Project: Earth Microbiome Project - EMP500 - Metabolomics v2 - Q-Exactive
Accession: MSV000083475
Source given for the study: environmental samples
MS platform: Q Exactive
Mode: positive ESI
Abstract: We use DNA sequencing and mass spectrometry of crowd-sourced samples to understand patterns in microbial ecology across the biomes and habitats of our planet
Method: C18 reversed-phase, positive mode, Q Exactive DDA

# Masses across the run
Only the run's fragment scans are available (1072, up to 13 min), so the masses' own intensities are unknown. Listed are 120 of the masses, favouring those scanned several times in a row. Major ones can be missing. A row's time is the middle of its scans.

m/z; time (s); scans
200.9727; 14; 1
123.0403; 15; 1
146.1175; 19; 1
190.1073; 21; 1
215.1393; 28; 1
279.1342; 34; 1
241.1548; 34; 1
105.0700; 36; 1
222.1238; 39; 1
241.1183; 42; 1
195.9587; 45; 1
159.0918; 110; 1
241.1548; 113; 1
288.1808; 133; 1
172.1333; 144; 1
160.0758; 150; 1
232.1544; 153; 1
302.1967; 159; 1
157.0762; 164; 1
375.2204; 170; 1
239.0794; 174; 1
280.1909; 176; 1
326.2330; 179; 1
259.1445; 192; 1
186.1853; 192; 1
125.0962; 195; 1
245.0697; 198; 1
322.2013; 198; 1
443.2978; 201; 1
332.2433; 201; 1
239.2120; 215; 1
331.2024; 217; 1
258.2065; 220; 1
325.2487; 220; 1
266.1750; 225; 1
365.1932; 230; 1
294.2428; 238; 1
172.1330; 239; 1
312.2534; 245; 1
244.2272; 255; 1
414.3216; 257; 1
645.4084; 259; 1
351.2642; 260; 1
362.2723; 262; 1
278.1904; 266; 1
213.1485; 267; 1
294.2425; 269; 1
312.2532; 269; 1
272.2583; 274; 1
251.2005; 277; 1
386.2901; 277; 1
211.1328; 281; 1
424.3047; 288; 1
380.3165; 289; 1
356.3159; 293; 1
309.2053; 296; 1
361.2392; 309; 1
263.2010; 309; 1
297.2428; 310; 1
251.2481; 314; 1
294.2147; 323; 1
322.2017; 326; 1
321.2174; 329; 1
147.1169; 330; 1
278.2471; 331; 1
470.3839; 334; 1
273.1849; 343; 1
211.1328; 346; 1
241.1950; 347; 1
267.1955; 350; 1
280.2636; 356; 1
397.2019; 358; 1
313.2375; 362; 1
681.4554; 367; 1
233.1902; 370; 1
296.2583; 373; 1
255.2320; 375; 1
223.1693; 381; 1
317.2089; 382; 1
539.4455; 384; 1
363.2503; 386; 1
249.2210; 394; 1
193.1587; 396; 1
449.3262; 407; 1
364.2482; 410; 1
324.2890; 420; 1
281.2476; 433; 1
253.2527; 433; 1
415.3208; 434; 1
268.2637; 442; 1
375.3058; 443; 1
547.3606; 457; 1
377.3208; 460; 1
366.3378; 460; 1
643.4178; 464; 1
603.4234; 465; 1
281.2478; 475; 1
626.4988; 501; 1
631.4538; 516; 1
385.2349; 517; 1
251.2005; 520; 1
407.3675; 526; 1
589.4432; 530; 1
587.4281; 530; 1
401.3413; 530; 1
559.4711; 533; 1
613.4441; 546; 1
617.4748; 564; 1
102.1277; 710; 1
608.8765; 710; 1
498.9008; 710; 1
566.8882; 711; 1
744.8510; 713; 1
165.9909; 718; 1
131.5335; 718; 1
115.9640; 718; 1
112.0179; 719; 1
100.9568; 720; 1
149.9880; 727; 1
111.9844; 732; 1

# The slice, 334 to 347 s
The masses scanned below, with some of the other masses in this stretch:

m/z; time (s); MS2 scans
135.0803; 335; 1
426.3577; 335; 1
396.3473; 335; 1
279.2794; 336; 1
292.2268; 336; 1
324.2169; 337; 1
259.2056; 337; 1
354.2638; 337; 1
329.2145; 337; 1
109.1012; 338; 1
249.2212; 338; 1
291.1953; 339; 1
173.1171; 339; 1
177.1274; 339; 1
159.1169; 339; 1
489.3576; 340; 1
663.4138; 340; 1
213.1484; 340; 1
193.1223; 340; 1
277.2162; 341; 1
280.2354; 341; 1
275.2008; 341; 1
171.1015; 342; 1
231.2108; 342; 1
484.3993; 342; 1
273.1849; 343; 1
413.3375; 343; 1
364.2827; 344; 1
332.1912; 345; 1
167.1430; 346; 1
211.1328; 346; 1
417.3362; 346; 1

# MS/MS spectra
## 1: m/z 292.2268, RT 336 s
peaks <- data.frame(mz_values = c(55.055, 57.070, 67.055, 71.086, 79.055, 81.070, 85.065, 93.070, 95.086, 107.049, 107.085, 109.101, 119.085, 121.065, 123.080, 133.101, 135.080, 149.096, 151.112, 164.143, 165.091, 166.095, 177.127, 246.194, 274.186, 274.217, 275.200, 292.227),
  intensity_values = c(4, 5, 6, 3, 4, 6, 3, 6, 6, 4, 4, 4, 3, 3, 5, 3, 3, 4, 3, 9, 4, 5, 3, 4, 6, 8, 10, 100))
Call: Composition C18H30NO2+; not identified further. Estimated probability 0.96.
Peak formulas, by exact mass:
  55.055: C4H7+
  57.070: C4H9+
  67.055: C5H7+
  71.086: C5H11+
  79.055: C6H7+
  81.070: C6H9+
  85.065: C5H9O+
  93.070: C7H9+
  95.086: C7H11+
  107.049: C7H7O+
  107.085: C8H11+
  109.101: C8H13+
  119.085: C9H11+
  121.065: C8H9O+
  123.080: C8H11O+
  133.101: C10H13+
  135.080: C9H11O+
  149.096: C10H13O+
  151.112: C10H15O+
  164.143: C11H18N+
  165.091: C10H13O2+
  177.127: C12H17O+
  274.217: C18H28NO+
  275.200: C18H27O2+
  292.227: C18H30NO2+ (precursor)

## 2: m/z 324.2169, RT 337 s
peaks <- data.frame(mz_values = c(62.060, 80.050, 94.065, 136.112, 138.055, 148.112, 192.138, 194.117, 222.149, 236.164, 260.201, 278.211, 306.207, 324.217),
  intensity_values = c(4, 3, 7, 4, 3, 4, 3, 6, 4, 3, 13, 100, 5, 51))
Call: C18H30NO4+; most likely C18H29NO4 as [M+H]+. No structure assigned. Estimated probability 0.96.
Peak formulas, by exact mass:
  94.065: C6H8N+
  194.117: C11H16NO2+
  222.149: C13H20NO2+
  260.201: C17H26NO+
  278.211: C17H28NO2+
  306.207: C18H28NO3+
  324.217: C18H30NO4+ (precursor)

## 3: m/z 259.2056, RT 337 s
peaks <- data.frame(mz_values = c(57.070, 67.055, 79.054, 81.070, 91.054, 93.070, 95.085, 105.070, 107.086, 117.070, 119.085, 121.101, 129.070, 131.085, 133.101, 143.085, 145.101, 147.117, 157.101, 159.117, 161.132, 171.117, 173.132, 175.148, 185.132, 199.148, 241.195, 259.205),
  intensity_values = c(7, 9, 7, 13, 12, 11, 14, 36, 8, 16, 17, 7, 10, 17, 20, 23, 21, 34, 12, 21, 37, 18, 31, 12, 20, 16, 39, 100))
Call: Composition C18H27O+; not identified further. Estimated probability 1.00.
Peak formulas, by exact mass:
  57.070: C4H9+
  67.055: C5H7+
  79.054: C6H7+
  81.070: C6H9+
  91.054: C7H7+
  93.070: C7H9+
  95.085: C7H11+
  105.070: C8H9+
  107.086: C8H11+
  117.070: C9H9+
  119.085: C9H11+
  129.070: C10H9+
  131.085: C10H11+
  133.101: C10H13+
  143.085: C11H11+
  145.101: C11H13+
  147.117: C11H15+
  157.101: C12H13+
  159.117: C12H15+
  161.132: C12H17+
  171.117: C13H15+
  173.132: C13H17+
  175.148: C13H19+
  185.132: C14H17+
  199.148: C15H19+
  241.195: C18H25+
  259.205: C18H27O+ (precursor)

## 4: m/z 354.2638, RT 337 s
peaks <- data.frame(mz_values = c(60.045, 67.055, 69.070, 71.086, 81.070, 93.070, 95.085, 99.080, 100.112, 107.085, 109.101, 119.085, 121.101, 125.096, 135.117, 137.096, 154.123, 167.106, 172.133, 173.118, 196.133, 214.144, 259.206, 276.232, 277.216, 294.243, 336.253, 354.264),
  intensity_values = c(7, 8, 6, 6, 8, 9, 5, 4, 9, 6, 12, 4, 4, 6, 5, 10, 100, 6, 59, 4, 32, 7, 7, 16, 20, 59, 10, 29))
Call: Composition C20H36NO4+; not identified further. Estimated probability 0.98.
Peak formulas, by exact mass:
  60.045: C2H6NO+
  67.055: C5H7+
  69.070: C5H9+
  71.086: C5H11+
  81.070: C6H9+
  93.070: C7H9+
  95.085: C7H11+
  99.080: C6H11O+
  100.112: C6H14N+
  107.085: C8H11+
  109.101: C8H13+
  119.085: C9H11+
  125.096: C8H13O+
  135.117: C10H15+
  137.096: C9H13O+
  154.123: C9H16NO+
  167.106: C10H15O2+
  172.133: C9H18NO2+
  173.118: C9H17O3+
  196.133: C11H18NO2+
  214.144: C11H20NO3+
  259.206: C18H27O+
  276.232: C18H30NO+
  277.216: C18H29O2+
  294.243: C18H32NO2+
  336.253: C20H34NO3+
  354.264: C20H36NO4+ (precursor)

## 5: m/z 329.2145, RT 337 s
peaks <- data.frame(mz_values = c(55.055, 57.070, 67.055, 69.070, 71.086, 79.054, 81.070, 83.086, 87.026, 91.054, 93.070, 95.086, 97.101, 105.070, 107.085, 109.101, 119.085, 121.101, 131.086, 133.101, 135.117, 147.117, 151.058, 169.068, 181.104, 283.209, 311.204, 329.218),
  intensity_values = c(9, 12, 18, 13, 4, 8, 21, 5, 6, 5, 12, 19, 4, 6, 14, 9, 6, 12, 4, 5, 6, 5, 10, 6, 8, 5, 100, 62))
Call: Losses from the precursor: H2O to 311.204. Candidate ion formulas, none certain: C18H33O3S+ 0.68. If C18H33O3S+: peaks explained: 311.204 C18H31O2S+, 283.209 C17H31OS+, 181.104 C11H17S+, 169.068 C9H13OS+, 151.058 C9H11S+, 147.117 C11H15+, 135.117 C10H15+, 133.101 C10H13+, 131.086 C10H11+, 119.085 C9H11+, 109.101 C8H13+, 107.085 C8H11+, 105.070 C8H9+, 97.101 C7H13+, 95.086 C7H11+, 93.070 C7H9+, 91.054 C7H7+, 87.026 C4H7S+, 83.086 C6H11+, 81.070 C6H9+, 79.054 C6H7+, 71.086 C5H11+, 69.070 C5H9+, 67.055 C5H7+, 57.070 C4H9+, 55.055 C4H7+.

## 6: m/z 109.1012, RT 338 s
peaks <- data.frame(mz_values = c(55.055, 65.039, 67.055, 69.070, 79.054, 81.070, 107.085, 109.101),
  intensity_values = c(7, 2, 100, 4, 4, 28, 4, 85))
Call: Composition C8H13+; not identified further. Estimated probability 1.00.
Peak formulas, by exact mass:
  55.055: C4H7+
  67.055: C5H7+
  79.054: C6H7+
  81.070: C6H9+
  109.101: C8H13+ (precursor)

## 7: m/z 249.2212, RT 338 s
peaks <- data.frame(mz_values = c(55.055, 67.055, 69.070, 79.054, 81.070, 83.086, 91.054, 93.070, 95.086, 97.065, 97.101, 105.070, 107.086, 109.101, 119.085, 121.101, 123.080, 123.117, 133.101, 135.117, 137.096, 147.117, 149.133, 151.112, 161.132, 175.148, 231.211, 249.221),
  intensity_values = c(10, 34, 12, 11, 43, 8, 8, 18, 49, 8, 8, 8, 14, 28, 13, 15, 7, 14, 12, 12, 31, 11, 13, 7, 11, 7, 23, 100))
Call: Composition C17H29O+; not identified further. Estimated probability 1.00.
Peak formulas, by exact mass:
  55.055: C4H7+
  67.055: C5H7+
  69.070: C5H9+
  79.054: C6H7+
  81.070: C6H9+
  83.086: C6H11+
  91.054: C7H7+
  93.070: C7H9+
  95.086: C7H11+
  97.065: C6H9O+
  97.101: C7H13+
  105.070: C8H9+
  107.086: C8H11+
  109.101: C8H13+
  119.085: C9H11+
  123.080: C8H11O+
  123.117: C9H15+
  133.101: C10H13+
  135.117: C10H15+
  137.096: C9H13O+
  147.117: C11H15+
  149.133: C11H17+
  151.112: C10H15O+
  161.132: C12H17+
  175.148: C13H19+
  231.211: C17H27+
  249.221: C17H29O+ (precursor)

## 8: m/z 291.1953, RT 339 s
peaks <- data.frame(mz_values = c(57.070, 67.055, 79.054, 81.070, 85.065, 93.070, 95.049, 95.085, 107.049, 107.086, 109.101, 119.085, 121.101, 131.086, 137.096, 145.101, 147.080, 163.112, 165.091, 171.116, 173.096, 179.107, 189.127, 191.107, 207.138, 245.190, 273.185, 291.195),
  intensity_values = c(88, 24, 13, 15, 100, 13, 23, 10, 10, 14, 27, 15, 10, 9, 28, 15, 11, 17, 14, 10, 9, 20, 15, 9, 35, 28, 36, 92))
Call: Composition C18H27O3+; not identified further. Estimated probability 0.99.
Peak formulas, by exact mass:
  57.070: C4H9+
  67.055: C5H7+
  79.054: C6H7+
  81.070: C6H9+
  85.065: C5H9O+
  93.070: C7H9+
  95.049: C6H7O+
  95.085: C7H11+
  107.049: C7H7O+
  107.086: C8H11+
  109.101: C8H13+
  119.085: C9H11+
  131.086: C10H11+
  137.096: C9H13O+
  145.101: C11H13+
  147.080: C10H11O+
  163.112: C11H15O+
  165.091: C10H13O2+
  171.116: C13H15+
  173.096: C12H13O+
  179.107: C11H15O2+
  189.127: C13H17O+
  191.107: C12H15O2+
  207.138: C13H19O2+
  245.190: C17H25O+
  273.185: C18H25O2+
  291.195: C18H27O3+ (precursor)

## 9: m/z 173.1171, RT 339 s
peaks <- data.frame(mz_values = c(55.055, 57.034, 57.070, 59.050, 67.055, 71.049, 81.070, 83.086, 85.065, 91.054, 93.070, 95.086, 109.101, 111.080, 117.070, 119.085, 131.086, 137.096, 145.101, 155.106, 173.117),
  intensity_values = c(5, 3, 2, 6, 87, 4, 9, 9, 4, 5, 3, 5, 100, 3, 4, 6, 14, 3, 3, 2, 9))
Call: Composition C9H17O3+; not identified further. Estimated probability 1.00.
Peak formulas, by exact mass:
  55.055: C4H7+
  59.050: C3H7O+
  67.055: C5H7+
  81.070: C6H9+
  83.086: C6H11+
  91.054: C7H7+
  95.086: C7H11+
  109.101: C8H13+
  119.085: C9H11+
  173.117: C9H17O3+ (precursor)

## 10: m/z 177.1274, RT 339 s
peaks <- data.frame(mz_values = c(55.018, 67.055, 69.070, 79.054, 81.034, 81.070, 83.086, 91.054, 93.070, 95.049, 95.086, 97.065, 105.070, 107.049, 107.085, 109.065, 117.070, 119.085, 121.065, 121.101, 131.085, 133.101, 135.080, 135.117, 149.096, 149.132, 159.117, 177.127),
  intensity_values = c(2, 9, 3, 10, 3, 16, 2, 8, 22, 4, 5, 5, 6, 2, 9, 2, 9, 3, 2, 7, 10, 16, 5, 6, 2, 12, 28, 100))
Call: Composition C12H17O+; not identified further. Estimated probability 1.00.
Peak formulas, by exact mass:
  55.018: C3H3O+
  67.055: C5H7+
  69.070: C5H9+
  79.054: C6H7+
  81.034: C5H5O+
  81.070: C6H9+
  83.086: C6H11+
  91.054: C7H7+
  93.070: C7H9+
  95.049: C6H7O+
  95.086: C7H11+
  97.065: C6H9O+
  105.070: C8H9+
  107.049: C7H7O+
  107.085: C8H11+
  109.065: C7H9O+
  117.070: C9H9+
  119.085: C9H11+
  121.065: C8H9O+
  131.085: C10H11+
  133.101: C10H13+
  135.080: C9H11O+
  135.117: C10H15+
  149.096: C10H13O+
  149.132: C11H17+
  159.117: C12H15+
  177.127: C12H17O+ (precursor)

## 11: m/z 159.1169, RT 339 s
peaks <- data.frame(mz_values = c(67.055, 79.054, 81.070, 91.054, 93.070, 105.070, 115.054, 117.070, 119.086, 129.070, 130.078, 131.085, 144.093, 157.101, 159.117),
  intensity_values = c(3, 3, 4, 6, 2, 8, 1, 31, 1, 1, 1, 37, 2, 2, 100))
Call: Composition C12H15+; not identified further. Estimated probability 1.00.
Peak formulas, by exact mass:
  67.055: C5H7+
  79.054: C6H7+
  81.070: C6H9+
  91.054: C7H7+
  93.070: C7H9+
  105.070: C8H9+
  117.070: C9H9+
  131.085: C10H11+
  159.117: C12H15+ (precursor)

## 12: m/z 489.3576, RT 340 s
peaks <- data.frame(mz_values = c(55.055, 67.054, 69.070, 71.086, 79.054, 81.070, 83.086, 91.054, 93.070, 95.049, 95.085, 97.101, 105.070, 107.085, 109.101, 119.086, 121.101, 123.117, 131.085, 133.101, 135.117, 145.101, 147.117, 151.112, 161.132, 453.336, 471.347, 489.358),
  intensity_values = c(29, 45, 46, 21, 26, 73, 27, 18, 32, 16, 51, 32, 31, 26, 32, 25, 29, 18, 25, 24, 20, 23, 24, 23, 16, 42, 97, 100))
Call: Composition C30H49O5+; not identified further. Estimated probability 0.99.
Peak formulas, by exact mass:
  55.055: C4H7+
  67.054: C5H7+
  69.070: C5H9+
  71.086: C5H11+
  79.054: C6H7+
  81.070: C6H9+
  83.086: C6H11+
  91.054: C7H7+
  93.070: C7H9+
  95.049: C6H7O+
  95.085: C7H11+
  97.101: C7H13+
  105.070: C8H9+
  107.085: C8H11+
  109.101: C8H13+
  119.086: C9H11+
  123.117: C9H15+
  131.085: C10H11+
  133.101: C10H13+
  135.117: C10H15+
  145.101: C11H13+
  147.117: C11H15+
  151.112: C10H15O+
  161.132: C12H17+
  453.336: C30H45O3+
  471.347: C30H47O4+
  489.358: C30H49O5+ (precursor)

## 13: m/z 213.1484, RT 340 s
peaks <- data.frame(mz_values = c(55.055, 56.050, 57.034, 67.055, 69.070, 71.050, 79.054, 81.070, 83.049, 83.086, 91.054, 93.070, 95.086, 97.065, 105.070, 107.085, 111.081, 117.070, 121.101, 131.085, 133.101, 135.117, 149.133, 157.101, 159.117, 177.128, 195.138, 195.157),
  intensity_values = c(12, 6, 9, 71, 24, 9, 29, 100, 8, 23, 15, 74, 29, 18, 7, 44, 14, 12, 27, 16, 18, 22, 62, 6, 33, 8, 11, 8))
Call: Composition C12H21O3+; not identified further. Estimated probability 1.00.
Peak formulas, by exact mass:
  55.055: C4H7+
  57.034: C3H5O+
  67.055: C5H7+
  69.070: C5H9+
  71.050: C4H7O+
  79.054: C6H7+
  81.070: C6H9+
  83.049: C5H7O+
  83.086: C6H11+
  91.054: C7H7+
  93.070: C7H9+
  95.086: C7H11+
  97.065: C6H9O+
  105.070: C8H9+
  107.085: C8H11+
  111.081: C7H11O+
  117.070: C9H9+
  131.085: C10H11+
  133.101: C10H13+
  135.117: C10H15+
  149.133: C11H17+
  159.117: C12H15+
  177.128: C12H17O+
  195.138: C12H19O2+

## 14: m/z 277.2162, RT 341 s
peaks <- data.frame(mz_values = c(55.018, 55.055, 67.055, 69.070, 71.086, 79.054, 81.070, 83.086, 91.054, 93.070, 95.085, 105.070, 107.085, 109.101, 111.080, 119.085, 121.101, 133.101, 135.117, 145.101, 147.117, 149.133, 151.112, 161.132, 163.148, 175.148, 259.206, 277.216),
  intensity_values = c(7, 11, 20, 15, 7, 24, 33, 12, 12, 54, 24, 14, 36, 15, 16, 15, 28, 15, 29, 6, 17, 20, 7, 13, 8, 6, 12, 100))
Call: Composition C18H29O2+; not identified further. Estimated probability 1.00.
Peak formulas, by exact mass:
  55.018: C3H3O+
  55.055: C4H7+
  67.055: C5H7+
  69.070: C5H9+
  71.086: C5H11+
  79.054: C6H7+
  81.070: C6H9+
  83.086: C6H11+
  91.054: C7H7+
  93.070: C7H9+
  95.085: C7H11+
  105.070: C8H9+
  107.085: C8H11+
  109.101: C8H13+
  111.080: C7H11O+
  119.085: C9H11+
  133.101: C10H13+
  135.117: C10H15+
  145.101: C11H13+
  147.117: C11H15+
  149.133: C11H17+
  151.112: C10H15O+
  161.132: C12H17+
  163.148: C12H19+
  175.148: C13H19+
  259.206: C18H27O+
  277.216: C18H29O2+ (precursor)

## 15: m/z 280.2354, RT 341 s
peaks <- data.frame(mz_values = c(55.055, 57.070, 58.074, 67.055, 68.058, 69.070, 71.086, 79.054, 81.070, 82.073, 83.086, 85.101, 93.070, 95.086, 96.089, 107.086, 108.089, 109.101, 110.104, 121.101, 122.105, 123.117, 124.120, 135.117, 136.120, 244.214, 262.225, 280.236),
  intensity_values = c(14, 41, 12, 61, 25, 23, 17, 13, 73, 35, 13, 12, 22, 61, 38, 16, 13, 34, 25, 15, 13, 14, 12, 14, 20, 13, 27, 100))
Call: Composition C18H31O2+; not identified further. Estimated probability 0.98. Likely class: Fatty Acyls. The selected precursor is its M+1 isotope peak.

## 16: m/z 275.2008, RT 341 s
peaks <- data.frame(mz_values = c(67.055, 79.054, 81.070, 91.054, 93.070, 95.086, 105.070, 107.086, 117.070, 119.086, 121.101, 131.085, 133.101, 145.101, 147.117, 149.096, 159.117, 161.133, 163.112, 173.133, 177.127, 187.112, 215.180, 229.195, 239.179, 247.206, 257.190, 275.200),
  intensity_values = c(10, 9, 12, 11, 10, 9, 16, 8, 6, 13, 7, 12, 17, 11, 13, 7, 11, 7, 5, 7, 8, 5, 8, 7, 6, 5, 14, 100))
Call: Composition C18H27O2+; not identified further. Estimated probability 1.00.
Peak formulas, by exact mass:
  67.055: C5H7+
  79.054: C6H7+
  81.070: C6H9+
  91.054: C7H7+
  93.070: C7H9+
  95.086: C7H11+
  105.070: C8H9+
  107.086: C8H11+
  117.070: C9H9+
  119.086: C9H11+
  131.085: C10H11+
  133.101: C10H13+
  145.101: C11H13+
  147.117: C11H15+
  149.096: C10H13O+
  159.117: C12H15+
  161.133: C12H17+
  163.112: C11H15O+
  173.133: C13H17+
  177.127: C12H17O+
  187.112: C13H15O+
  215.180: C16H23+
  229.195: C17H25+
  239.179: C18H23+
  247.206: C17H27O+
  257.190: C18H25O+
  275.200: C18H27O2+ (precursor)

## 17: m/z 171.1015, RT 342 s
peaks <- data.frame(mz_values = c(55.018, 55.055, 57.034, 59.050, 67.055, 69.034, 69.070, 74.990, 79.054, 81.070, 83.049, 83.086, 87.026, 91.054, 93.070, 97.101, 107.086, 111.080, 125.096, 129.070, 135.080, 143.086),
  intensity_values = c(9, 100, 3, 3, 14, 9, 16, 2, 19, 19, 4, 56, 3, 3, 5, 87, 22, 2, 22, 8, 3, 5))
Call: Composition C9H15O3+; not identified further. Estimated probability 1.00. Likely class: Lactones.
Peak formulas, by exact mass:
  55.018: C3H3O+
  55.055: C4H7+
  67.055: C5H7+
  69.034: C4H5O+
  69.070: C5H9+
  79.054: C6H7+
  81.070: C6H9+
  83.049: C5H7O+
  83.086: C6H11+
  93.070: C7H9+
  97.101: C7H13+
  107.086: C8H11+
  125.096: C8H13O+

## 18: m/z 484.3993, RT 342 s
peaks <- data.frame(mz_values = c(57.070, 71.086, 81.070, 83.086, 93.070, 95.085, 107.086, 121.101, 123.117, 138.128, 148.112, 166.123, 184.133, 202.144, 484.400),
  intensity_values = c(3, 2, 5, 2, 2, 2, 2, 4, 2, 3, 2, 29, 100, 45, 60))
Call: Tentative composition C28H54NO5+. Estimated probability 0.70.
Peak formulas, by exact mass:
  81.070: C6H9+
  166.123: C10H16NO+
  184.133: C10H18NO2+
  202.144: C10H20NO3+
  484.400: C28H54NO5+ (precursor)

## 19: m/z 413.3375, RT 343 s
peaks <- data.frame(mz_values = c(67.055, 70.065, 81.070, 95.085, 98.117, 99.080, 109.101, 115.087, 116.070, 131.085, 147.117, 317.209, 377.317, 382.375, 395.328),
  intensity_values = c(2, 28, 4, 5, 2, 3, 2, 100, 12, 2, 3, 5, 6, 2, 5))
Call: Level 3: related to FA 16:1 amide of ornithine, with +C2H4O (+44.0262 Da). So [M+H]+ of C23H44N2O4. The link is tentative.
Peak formulas, by exact mass:
  67.055: C5H7+
  70.065: C4H8N+
  81.070: C6H9+
  95.085: C7H11+
  99.080: C6H11O+
  109.101: C8H13+
  115.087: C5H11N2O+
  116.070: C5H10NO2+
  131.085: C10H11+
  377.317: C23H41N2O2+

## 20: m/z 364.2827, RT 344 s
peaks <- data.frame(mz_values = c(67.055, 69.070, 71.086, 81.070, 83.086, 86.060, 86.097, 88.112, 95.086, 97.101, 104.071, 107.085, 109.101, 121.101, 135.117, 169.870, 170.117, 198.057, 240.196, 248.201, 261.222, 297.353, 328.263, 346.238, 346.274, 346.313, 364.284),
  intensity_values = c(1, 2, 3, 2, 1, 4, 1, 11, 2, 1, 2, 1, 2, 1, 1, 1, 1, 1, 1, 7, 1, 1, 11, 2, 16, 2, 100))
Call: Fragments with one fitting formula: 135.117 C10H15+, 109.101 C8H13+, 107.085 C8H11+, 104.071 C4H10NO2+, 97.101 C7H13+, 95.086 C7H11+, 88.112 C5H14N+, 86.097 C5H12N+, 86.060 C4H8NO+, 83.086 C6H11+, 81.070 C6H9+, 71.086 C5H11+, 69.070 C5H9+, 67.055 C5H7+.

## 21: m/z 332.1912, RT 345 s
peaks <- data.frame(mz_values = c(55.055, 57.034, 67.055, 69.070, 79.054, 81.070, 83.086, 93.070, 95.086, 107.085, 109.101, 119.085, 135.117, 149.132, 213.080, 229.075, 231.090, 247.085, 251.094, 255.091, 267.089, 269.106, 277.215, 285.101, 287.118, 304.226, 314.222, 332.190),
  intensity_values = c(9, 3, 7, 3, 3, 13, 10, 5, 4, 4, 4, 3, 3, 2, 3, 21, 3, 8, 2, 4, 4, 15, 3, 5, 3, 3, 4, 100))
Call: Fragments with one fitting formula: 119.085 C9H11+, 109.101 C8H13+, 107.085 C8H11+, 95.086 C7H11+, 93.070 C7H9+, 83.086 C6H11+, 81.070 C6H9+, 79.054 C6H7+, 69.070 C5H9+, 67.055 C5H7+, 57.034 C3H5O+.

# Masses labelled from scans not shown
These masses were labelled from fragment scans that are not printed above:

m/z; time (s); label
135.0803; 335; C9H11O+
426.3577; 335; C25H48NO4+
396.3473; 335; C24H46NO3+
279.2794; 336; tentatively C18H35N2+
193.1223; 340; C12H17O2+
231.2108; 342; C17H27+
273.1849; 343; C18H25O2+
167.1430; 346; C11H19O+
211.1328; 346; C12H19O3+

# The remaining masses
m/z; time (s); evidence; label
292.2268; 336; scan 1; C18H30NO2+
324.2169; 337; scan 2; probably C18H29NO4 [M+H]+
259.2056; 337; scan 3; C18H27O+
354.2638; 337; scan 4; C20H36NO4+
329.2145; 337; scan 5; unlabelled
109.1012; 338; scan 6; C8H13+
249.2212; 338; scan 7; C17H29O+
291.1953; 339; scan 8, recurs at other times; C18H27O3+ (perhaps background, or a peak's tail)
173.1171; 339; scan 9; C9H17O3+
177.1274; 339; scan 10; C12H17O+
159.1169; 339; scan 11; C12H15+
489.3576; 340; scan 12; C30H49O5+
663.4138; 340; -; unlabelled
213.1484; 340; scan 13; C12H21O3+
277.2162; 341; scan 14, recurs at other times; C18H29O2+ (perhaps background, or a peak's tail)
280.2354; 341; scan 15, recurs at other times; perhaps an isotope peak of C18H31O2+ (perhaps background, or a peak's tail)
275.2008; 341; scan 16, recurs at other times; C18H27O2+ (perhaps background, or a peak's tail)
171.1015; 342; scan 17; C9H15O3+
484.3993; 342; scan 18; tentatively C28H54NO5+
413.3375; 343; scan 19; probably C23H44N2O4 [M+H]+
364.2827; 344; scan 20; unlabelled
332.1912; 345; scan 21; unlabelled
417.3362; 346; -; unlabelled